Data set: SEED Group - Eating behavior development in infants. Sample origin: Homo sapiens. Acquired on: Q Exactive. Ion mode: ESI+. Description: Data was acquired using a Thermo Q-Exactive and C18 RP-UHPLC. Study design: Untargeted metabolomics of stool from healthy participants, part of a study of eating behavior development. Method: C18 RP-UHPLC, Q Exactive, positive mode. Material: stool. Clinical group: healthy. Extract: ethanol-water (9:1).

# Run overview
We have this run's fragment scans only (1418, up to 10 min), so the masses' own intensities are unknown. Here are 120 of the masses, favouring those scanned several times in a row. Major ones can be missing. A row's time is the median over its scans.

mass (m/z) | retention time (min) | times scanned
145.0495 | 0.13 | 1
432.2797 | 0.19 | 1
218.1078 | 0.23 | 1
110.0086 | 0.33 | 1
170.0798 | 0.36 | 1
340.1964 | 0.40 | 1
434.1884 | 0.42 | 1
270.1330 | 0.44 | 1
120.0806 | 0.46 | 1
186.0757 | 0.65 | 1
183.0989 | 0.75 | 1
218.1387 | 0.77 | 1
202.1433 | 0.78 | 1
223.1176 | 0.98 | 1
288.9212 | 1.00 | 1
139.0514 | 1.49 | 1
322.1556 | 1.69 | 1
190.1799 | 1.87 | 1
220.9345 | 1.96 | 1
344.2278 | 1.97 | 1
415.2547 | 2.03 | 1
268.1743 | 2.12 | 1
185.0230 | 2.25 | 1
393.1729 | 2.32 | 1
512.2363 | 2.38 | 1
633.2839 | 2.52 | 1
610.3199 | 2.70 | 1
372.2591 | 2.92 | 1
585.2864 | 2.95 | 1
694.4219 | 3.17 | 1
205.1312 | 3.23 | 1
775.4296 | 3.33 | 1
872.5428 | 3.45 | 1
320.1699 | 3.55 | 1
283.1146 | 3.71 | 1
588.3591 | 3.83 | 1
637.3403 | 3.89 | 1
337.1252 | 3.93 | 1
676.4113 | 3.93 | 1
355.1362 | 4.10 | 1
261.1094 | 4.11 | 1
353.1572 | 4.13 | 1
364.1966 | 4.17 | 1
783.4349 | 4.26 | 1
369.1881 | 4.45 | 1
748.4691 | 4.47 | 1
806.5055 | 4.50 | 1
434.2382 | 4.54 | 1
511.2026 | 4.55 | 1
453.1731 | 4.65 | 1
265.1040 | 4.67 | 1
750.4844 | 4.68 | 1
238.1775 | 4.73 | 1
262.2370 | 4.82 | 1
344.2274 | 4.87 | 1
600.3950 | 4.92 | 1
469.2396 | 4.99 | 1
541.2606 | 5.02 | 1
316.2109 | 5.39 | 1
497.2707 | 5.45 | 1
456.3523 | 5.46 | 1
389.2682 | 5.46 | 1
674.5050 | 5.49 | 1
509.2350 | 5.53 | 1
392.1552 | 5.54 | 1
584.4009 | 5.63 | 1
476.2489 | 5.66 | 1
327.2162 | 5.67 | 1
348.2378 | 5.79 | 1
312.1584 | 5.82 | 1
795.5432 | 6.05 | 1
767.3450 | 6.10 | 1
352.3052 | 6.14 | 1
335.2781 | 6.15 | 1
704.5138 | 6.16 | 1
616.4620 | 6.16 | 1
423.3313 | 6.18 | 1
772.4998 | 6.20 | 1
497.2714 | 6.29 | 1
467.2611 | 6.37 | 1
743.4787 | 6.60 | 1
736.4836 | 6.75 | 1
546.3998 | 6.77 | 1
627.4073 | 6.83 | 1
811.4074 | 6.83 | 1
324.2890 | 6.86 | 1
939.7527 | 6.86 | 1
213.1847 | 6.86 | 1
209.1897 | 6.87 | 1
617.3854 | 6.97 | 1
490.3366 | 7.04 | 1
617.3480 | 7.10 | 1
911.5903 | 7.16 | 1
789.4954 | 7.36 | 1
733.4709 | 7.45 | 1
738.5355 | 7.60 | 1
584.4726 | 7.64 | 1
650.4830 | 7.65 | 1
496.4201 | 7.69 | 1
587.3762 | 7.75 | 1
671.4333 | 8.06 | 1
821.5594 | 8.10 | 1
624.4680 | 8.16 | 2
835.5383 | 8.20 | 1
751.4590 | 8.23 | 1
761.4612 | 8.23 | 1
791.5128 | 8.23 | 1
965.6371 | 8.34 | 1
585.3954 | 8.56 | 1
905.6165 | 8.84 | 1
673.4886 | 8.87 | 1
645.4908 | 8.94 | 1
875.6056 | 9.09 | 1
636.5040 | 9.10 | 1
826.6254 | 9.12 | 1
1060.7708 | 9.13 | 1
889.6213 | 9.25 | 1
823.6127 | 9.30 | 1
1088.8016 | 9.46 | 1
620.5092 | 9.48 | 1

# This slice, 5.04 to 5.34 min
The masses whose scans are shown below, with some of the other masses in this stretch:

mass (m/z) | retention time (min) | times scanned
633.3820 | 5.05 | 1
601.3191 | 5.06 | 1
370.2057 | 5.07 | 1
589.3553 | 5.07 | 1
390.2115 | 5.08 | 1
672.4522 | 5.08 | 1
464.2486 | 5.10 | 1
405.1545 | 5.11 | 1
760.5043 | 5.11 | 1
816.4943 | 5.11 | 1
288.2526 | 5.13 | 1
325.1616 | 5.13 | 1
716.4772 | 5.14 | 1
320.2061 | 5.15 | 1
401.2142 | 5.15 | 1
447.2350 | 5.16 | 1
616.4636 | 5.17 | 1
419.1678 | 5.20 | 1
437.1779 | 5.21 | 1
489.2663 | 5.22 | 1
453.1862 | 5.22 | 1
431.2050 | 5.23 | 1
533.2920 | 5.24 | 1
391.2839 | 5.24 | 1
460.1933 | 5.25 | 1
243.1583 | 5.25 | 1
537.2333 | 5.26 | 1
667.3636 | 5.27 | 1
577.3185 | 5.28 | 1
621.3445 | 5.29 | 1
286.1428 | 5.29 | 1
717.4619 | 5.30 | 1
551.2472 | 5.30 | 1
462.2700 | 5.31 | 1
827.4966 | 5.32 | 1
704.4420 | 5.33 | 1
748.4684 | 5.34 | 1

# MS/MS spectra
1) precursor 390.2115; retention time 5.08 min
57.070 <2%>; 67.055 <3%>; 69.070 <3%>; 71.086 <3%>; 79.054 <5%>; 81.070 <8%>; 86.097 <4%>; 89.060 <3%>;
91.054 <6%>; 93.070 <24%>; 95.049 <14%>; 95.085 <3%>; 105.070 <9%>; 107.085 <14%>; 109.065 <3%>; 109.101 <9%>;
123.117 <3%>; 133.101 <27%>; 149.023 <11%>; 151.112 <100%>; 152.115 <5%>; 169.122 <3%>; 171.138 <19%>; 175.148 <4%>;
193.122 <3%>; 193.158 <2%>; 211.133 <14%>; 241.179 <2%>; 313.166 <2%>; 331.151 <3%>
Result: Likely formula C18H28O8 ([M+NH4]+, ion C18H32NO8+). (p = 0.97). Class: Carboxylic acids and derivatives.
Annotated peaks:
  211.133 = C12H19O3+ loss of C6H13NO5
  175.148 = C13H19+
  171.138 = C10H19O2+
  151.112 = C10H15O+
  149.023 = C8H5O3+
  109.101 = C8H13+
  107.085 = C8H11+
  105.070 = C8H9+
  95.049 = C6H7O+
  93.070 = C7H9+
  91.054 = C7H7+
  81.070 = C6H9+
  79.054 = C6H7+

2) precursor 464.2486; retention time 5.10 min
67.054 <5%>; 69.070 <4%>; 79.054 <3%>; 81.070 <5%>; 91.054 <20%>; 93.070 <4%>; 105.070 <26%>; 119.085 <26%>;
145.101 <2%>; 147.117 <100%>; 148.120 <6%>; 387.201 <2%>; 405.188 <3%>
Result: Likely formula C21H34O10 ([M+NH4]+, ion C21H38NO10+). (p = 0.95). Class: Carboxylic acids and derivatives.
Annotated peaks:
  147.117 = C11H15+
  119.085 = C9H11+
  105.070 = C8H9+
  91.054 = C7H7+
  81.070 = C6H9+
  67.054 = C5H7+

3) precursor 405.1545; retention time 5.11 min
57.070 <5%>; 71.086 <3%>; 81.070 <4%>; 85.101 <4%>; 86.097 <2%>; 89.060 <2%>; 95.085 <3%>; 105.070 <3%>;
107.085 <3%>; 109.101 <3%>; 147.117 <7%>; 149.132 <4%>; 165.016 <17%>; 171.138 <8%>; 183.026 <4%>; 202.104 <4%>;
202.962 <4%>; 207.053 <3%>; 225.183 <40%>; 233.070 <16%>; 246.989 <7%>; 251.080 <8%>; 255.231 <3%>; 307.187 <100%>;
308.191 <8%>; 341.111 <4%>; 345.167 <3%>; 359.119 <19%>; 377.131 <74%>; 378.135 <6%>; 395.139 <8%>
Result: Likely formula C16H30O8S ([M+Na]+, ion C16H30NaO8S+). (p = 0.94). Class: Fatty Acyls.
Ranked candidates for C16H30O8S [M+Na]+:
  4-(2-decoxyethoxy)-4-oxo-3-sulfobutanoic acid, CCCCCCCCCCOCCOC(=O)C(CC(=O)O)S(=O)(=O)O, p=16%
  CCCCCCCCCCOCCOC(=O)CC(C(=O)O)S(=O)(=O)O (in silico), p=7%
  none of these, p=77%
Annotated peaks:
  307.187 = C16H28NaO4+ loss of H2O4S
  246.989 = C6H8NaO7S+ loss of C10H22O
  225.183 = C12H26NaO2+ loss of C4H4O6S
  171.138 = C10H19O2+
  147.117 = C11H15+
  81.070 = C6H9+
  57.070 = C4H9+

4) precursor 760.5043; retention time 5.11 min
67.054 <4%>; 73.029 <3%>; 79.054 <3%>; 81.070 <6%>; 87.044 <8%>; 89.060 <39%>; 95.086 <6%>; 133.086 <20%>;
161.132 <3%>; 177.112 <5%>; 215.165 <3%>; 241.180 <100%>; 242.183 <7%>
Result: Likely formula C36H70O15 ([M+NH4]+, ion C36H74NO15+). (p = 0.93).
Annotated peaks:
  241.180 = C14H25O3+
  177.112 = C8H17O4+
  95.086 = C7H11+
  89.060 = C4H9O2+
  87.044 = C4H7O2+
  81.070 = C6H9+

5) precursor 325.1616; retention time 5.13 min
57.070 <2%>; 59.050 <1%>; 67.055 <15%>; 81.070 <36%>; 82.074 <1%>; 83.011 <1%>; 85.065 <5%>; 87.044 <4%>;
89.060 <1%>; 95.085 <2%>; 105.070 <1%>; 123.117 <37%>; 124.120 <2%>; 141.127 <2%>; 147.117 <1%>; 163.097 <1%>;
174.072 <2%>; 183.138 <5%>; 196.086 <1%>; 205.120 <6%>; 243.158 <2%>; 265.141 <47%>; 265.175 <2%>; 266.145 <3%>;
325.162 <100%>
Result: Likely formula C15H26O6 ([M+Na]+, ion C15H26NaO6+). (p = 1.00). Class: Carboxylic acids and derivatives.
Ranked candidates for C15H26O6 [M+Na]+:
  (3,6-diacetyloxy-2,4-dimethylheptyl) acetate, CC(=O)OCC(C)C(OC(C)=O)C(C)CC(C)OC(C)=O, p=5%
  [(3R,4S,6R)-4,6-diacetyloxy-7-methyloctan-3-yl] acetate, CCC(OC(C)=O)C(CC(OC(C)=O)C(C)C)OC(C)=O, p=4%
  CCCCCC(OC(C)=O)C(CCOC(C)=O)OC(C)=O (in silico), p=3%
  none of these, p=88%
Annotated peaks:
  325.162 = precursor
  265.141 = C13H22NaO4+ loss of C2H4O2
  205.120 = C11H18NaO2+ loss of C4H8O4
  183.138 = C11H19O2+ loss of C4H7NaO4
  141.127 = C9H17O+ loss of C6H9NaO5
  123.117 = C9H15+
  95.085 = C7H11+
  87.044 = C4H7O2+
  85.065 = C5H9O+
  81.070 = C6H9+
  67.055 = C5H7+

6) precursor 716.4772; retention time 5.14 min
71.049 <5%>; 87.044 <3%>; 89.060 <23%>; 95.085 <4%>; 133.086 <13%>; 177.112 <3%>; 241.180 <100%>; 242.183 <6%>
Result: Likely formula C34H66O14 ([M+NH4]+, ion C34H70NO14+). (p = 0.99).
Annotated peaks:
  241.180 = C14H25O3+
  89.060 = C4H9O2+
  71.049 = C4H7O+

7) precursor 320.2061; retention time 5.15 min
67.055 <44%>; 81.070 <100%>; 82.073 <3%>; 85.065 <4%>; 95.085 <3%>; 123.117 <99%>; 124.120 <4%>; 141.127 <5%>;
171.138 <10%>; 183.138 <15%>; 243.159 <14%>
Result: Elutes with scan 5, and the two masses fit one molecule, C15H26O6, as [M+Na]+ there and [M+NH4]+ here. The ion is then C15H30NO6+.
Annotated peaks:
  243.159 = C13H23O4+ loss of C2H7NO2
  183.138 = C11H19O2+ loss of C4H11NO4
  171.138 = C10H19O2+ loss of C5H11NO4
  141.127 = C9H17O+ loss of C6H13NO5
  123.117 = C9H15+ loss of C6H15NO6
  81.070 = C6H9+
  67.055 = C5H7+

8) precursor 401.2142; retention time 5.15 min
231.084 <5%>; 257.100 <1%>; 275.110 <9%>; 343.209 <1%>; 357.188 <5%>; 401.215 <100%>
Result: Likely formula C18H34O8 ([M+Na]+, ion C18H34NaO8+). (p = 0.99). Class: Carboxylic acids and derivatives.
Ranked candidates for C18H34O8 [M+Na]+:
  CCCCCCCC(=O)OCCOCCOCCOCCOCC(=O)O, p=48%
  CCCCC(CC)C(=O)OCCOCCOCCOCCOCC(=O)O, p=25%
  none of these, p=27%
Annotated peaks:
  401.215 = precursor
  357.188 = C16H30NaO7+ loss of C2H4O
  343.209 = C16H32NaO6+ loss of C2H2O2
  275.110 = C10H20NaO7+ loss of C8H14O
  257.100 = C10H18NaO6+ loss of C8H16O2
  231.084 = C8H16NaO6+ loss of C10H18O2

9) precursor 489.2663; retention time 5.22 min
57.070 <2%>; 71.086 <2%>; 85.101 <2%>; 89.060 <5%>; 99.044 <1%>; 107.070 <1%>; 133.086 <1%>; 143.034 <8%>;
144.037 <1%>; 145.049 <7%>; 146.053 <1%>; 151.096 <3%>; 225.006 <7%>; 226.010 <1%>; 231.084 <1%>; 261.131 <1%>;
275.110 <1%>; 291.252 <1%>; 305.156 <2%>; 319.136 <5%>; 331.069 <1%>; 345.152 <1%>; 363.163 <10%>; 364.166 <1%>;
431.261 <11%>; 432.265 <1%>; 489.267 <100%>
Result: Likely formula C22H42O10 ([M+Na]+, ion C22H42NaO10+). (p = 0.95).
Ranked candidates for C22H42O10 [M+Na]+:
  CCCCCCCC(=O)OCCOCCOCCOCCOCCOCCOCC(=O)O, p=41%
  CCCCC(CC)C(=O)OCCOCCOCCOCCOCCOCCOCC(=O)O, p=30%
  none of these, p=29%
Annotated peaks:
  489.267 = precursor
  431.261 = C20H40NaO8+ loss of C2H2O2
  363.163 = C14H28NaO9+ loss of C8H14O
  345.152 = C14H26NaO8+ loss of C8H16O2
  319.136 = C12H24NaO8+ loss of C10H18O2
  305.156 = C12H26NaO7+ loss of C10H16O3
  291.252 = C16H35O4+ loss of C6H7NaO6
  275.110 = C10H20NaO7+
  261.131 = C10H22NaO6+
  231.084 = C8H16NaO6+
  151.096 = C6H15O4+
  145.049 = C6H9O4+
  143.034 = C6H7O4+
  107.070 = C4H11O3+
  99.044 = C5H7O2+
  89.060 = C4H9O2+
  85.101 = C6H13+
  71.086 = C5H11+
  57.070 = C4H9+

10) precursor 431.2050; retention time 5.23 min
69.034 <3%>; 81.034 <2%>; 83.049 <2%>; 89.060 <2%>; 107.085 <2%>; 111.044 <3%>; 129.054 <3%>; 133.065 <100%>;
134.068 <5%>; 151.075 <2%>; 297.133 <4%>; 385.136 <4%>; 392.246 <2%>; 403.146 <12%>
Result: Likely formula C24H30O7 ([M+H]+, ion C24H31O7+). (p = 0.90). Class: Benzene and substituted derivatives.
Annotated peaks:
  133.065 = C9H9O+

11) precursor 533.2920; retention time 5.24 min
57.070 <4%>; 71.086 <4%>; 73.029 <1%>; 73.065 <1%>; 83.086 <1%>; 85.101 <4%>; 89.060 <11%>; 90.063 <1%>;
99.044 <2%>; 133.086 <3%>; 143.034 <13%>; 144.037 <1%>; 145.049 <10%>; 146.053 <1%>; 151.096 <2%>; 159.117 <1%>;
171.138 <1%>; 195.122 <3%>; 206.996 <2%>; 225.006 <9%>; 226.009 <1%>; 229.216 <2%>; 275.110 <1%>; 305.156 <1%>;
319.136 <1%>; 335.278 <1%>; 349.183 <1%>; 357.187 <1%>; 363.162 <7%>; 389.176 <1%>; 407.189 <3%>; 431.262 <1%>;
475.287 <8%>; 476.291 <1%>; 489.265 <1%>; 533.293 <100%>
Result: Likely formula C24H46O11 ([M+Na]+, ion C24H46NaO11+). (p = 0.91).
Ranked candidates for C24H46O11 [M+Na]+:
  CCCCCCCC(=O)OCCOCCOCCOCCOCCOCCOCCOCC(=O)O, p=26%
  CCCCC(CC)C(=O)OCCOCCOCCOCCOCCOCCOCCOCC(=O)O, p=14%
  none of these, p=60%
Annotated peaks:
  533.293 = precursor
  489.265 = C22H42NaO10+ loss of C2H4O
  475.287 = C22H44NaO9+ loss of C2H2O2
  389.176 = C16H30NaO9+ loss of C8H16O2
  363.162 = C14H28NaO9+ loss of C10H18O2
  357.187 = C16H30NaO7+ loss of C8H16O4
  349.183 = C14H30NaO8+ loss of C10H16O3
  335.278 = C18H39O5+ loss of C6H7NaO6
  319.136 = C12H24NaO8+
  305.156 = C12H26NaO7+
  275.110 = C10H20NaO7+
  229.216 = C14H29O2+
  195.122 = C8H19O5+
  171.138 = C10H19O2+
  159.117 = C12H15+
  151.096 = C6H15O4+
  145.049 = C6H9O4+
  143.034 = C6H7O4+
  99.044 = C5H7O2+
  89.060 = C4H9O2+
  85.101 = C6H13+
  83.086 = C6H11+
  73.065 = C4H9O+
  73.029 = C3H5O2+
  71.086 = C5H11+
  57.070 = C4H9+

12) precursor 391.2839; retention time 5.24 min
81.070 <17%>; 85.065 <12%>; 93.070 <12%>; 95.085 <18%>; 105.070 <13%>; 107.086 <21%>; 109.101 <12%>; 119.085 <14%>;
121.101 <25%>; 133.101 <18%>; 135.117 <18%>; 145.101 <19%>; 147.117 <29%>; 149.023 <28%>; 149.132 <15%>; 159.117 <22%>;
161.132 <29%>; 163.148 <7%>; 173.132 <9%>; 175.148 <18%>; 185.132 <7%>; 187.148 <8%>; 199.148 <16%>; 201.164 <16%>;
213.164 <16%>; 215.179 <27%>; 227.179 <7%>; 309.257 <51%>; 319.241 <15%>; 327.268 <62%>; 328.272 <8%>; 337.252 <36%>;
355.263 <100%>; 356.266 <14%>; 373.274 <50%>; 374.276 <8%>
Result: C24H38O4, seen as [M+H]+. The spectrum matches 12-Ketolithocholic acid, CC(CCC(=O)O)C1CCC2C3CCC4CC(O)CCC4(C)C3CC(=O)C12C (MSI level 2). Class: Lipids and lipid-like molecules / Steroids and steroid derivatives.
Annotated peaks:
  373.274 = C24H37O3+ loss of H2O
  355.263 = C24H35O2+ loss of 2 H2O
  337.252 = C24H33O+ loss of 3 H2O
  327.268 = C23H35O+ loss of CH2O2 + H2O
  319.241 = C24H31+
  309.257 = C23H33+
  227.179 = C17H23+ loss of C7H16O4
  215.179 = C16H23+ loss of C8H16O4
  213.164 = C16H21+ loss of C8H18O4
  201.164 = C15H21+ loss of C9H18O4
  199.148 = C15H19+ loss of C9H20O4
  187.148 = C14H19+
  185.132 = C14H17+
  175.148 = C13H19+
  173.132 = C13H17+
  163.148 = C12H19+
  161.132 = C12H17+
  159.117 = C12H15+
  149.132 = C11H17+
  147.117 = C11H15+
  145.101 = C11H13+
  135.117 = C10H15+
  121.101 = C9H13+
  119.085 = C9H11+
  109.101 = C8H13+
  107.086 = C8H11+
  105.070 = C8H9+
  95.085 = C7H11+

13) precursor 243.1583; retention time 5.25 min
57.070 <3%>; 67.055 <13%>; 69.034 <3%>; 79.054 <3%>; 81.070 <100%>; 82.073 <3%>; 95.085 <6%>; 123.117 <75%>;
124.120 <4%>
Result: Likely formula C13H22O4 ([M+H]+, ion C13H23O4+). (p = 0.94).
Annotated peaks:
  123.117 = C9H15+ loss of C4H8O4
  95.085 = C7H11+ loss of C6H12O4
  81.070 = C6H9+ loss of C7H14O4
  67.055 = C5H7+ loss of C8H16O4

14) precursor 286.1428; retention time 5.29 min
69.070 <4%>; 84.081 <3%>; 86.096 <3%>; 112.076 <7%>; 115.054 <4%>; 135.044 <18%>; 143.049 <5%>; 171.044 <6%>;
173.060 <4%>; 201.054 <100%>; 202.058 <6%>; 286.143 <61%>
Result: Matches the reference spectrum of Piperine. Formula C17H19NO3, ion [M+H]+, structure O=C(C=CC=Cc1ccc2c(c1)OCO2)N1CCCCC1. Compound class: Alkaloids and derivatives.
Annotated peaks:
  286.143 = precursor
  201.054 = C12H9O3+ from *C(=O)C=CC=Cc1ccc2c(c1)OCO2
  173.060 = C11H9O2+ from *C=CC=Cc1ccc2c(c1)OCO2
  171.044 = C11H7O2+ loss of C6H13NO
  143.049 = C10H7O+ loss of C7H13NO2
  135.044 = C8H7O2+ loss of C9H13NO
  115.054 = C9H7+ loss of C8H13NO3
  112.076 = C6H10NO+ from *C(=O)N1CCCCC1
  86.096 = C5H12N+ from *N1CCCCC1
  84.081 = C5H10N+ tetrahydropyridinium (piperidine type)
  69.070 = C5H9+

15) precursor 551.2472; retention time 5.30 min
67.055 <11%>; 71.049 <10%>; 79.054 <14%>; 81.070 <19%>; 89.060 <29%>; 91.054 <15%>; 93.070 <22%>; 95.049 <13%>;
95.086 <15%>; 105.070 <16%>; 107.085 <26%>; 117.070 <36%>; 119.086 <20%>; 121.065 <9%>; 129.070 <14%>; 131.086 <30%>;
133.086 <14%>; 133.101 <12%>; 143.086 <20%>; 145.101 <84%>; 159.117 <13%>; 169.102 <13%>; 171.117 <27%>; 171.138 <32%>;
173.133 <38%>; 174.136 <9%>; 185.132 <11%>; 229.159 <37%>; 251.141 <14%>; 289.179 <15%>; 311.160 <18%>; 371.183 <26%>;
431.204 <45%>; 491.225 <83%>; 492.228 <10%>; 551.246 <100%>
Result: Likely formula C26H40O11 ([M+Na]+, ion C26H40NaO11+). (p = 0.99).
Annotated peaks:
  551.246 = precursor
  491.225 = C24H36NaO9+ loss of C2H4O2
  371.183 = C20H28NaO5+ loss of C6H12O6
  311.160 = C18H24NaO3+
  289.179 = C18H25O3+
  251.141 = C16H20NaO+
  229.159 = C16H21O+
  185.132 = C14H17+
  173.133 = C13H17+
  171.138 = C10H19O2+
  171.117 = C13H15+
  169.102 = C13H13+
  159.117 = C12H15+
  145.101 = C11H13+
  143.086 = C11H11+
  131.086 = C10H11+
  129.070 = C10H9+
  121.065 = C8H9O+
  119.086 = C9H11+
  117.070 = C9H9+
  107.085 = C8H11+
  105.070 = C8H9+
  95.086 = C7H11+
  95.049 = C6H7O+
  93.070 = C7H9+
  91.054 = C7H7+
  89.060 = C4H9O2+
  81.070 = C6H9+
  79.054 = C6H7+
  71.049 = C4H7O+
  67.055 = C5H7+

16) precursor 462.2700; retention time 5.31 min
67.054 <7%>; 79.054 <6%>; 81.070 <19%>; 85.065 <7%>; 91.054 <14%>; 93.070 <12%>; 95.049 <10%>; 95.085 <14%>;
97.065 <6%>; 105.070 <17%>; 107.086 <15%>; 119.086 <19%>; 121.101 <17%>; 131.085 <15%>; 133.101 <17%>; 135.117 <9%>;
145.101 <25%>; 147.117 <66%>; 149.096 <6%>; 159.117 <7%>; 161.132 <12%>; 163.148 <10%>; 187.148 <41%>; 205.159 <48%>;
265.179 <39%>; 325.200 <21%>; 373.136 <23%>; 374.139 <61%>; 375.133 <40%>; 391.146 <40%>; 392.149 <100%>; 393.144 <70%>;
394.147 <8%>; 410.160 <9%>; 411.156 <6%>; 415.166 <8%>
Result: Likely formula C22H36O9 ([M+NH4]+, ion C22H40NO9+). (p = 0.92). Class: Carboxylic acids and derivatives.
Annotated peaks:
  325.200 = C18H29O5+ loss of C4H11NO4
  265.179 = C16H25O3+ loss of C6H15NO6
  205.159 = C14H21O+
  187.148 = C14H19+
  163.148 = C12H19+
  161.132 = C12H17+
  159.117 = C12H15+
  149.096 = C10H13O+
  147.117 = C11H15+
  145.101 = C11H13+
  135.117 = C10H15+
  131.085 = C10H11+
  121.101 = C9H13+
  119.086 = C9H11+
  107.086 = C8H11+
  105.070 = C8H9+
  97.065 = C6H9O+
  95.085 = C7H11+
  95.049 = C6H7O+
  93.070 = C7H9+
  91.054 = C7H7+
  85.065 = C5H9O+
  81.070 = C6H9+
  79.054 = C6H7+
  67.054 = C5H7+

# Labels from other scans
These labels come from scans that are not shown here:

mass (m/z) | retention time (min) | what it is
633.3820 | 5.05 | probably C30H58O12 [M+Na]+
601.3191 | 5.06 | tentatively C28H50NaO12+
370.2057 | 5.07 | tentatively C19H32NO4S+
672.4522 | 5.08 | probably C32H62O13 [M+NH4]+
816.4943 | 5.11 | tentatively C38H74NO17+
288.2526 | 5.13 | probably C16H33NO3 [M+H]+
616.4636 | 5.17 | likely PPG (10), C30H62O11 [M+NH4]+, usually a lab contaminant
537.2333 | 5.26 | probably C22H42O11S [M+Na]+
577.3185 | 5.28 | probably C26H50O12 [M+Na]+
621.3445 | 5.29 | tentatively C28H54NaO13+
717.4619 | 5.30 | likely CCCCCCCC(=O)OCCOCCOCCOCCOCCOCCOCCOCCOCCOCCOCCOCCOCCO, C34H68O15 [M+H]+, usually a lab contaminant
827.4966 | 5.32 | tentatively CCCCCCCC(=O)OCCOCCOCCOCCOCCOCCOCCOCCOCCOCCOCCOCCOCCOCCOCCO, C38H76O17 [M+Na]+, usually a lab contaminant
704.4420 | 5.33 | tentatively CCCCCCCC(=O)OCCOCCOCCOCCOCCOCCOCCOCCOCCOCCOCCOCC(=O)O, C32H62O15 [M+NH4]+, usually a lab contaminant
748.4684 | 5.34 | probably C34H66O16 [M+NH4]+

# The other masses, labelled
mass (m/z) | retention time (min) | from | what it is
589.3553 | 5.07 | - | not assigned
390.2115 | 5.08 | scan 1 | probably C18H28O8 [M+NH4]+
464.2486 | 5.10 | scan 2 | probably C21H34O10 [M+NH4]+
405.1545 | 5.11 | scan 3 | probably C16H30O8S [M+Na]+
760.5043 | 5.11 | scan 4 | probably C36H70O15 [M+NH4]+
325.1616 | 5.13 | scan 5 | probably C15H26O6 [M+Na]+
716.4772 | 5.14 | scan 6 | probably C34H66O14 [M+NH4]+
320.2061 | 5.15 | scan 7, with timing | probably [M+NH4]+ of the molecule that gives 325.1616 (C15H26O6)
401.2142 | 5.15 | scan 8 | probably C18H34O8 [M+Na]+
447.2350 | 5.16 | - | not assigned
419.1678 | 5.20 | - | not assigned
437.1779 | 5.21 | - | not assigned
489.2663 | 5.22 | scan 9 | probably C22H42O10 [M+Na]+
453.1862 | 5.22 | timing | probably [M+Na]+ of the molecule that gives 431.2050 (C24H30O7)
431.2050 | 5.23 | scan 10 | probably C24H30O7 [M+H]+
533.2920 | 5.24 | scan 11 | probably C24H46O11 [M+Na]+
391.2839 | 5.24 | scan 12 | putatively 12-Ketolithocholic acid, C24H38O4 [M+H]+
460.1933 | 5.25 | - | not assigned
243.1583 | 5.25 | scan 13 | probably C13H22O4 [M+H]+
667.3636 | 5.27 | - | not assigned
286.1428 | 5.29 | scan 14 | putatively Piperine, C17H19NO3 [M+H]+
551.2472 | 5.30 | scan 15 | probably C26H40O11 [M+Na]+
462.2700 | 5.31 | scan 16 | probably C22H36O9 [M+NH4]+

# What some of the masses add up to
- At 5.13 min, 2 masses probably come from one molecule, C15H26O6: 325.1616 [M+Na]+ and 320.2061 [M+NH4]+.
- At 5.23 min, 2 masses probably come from one molecule, C24H30O7: 431.2050 [M+H]+ and 453.1862 [M+Na]+.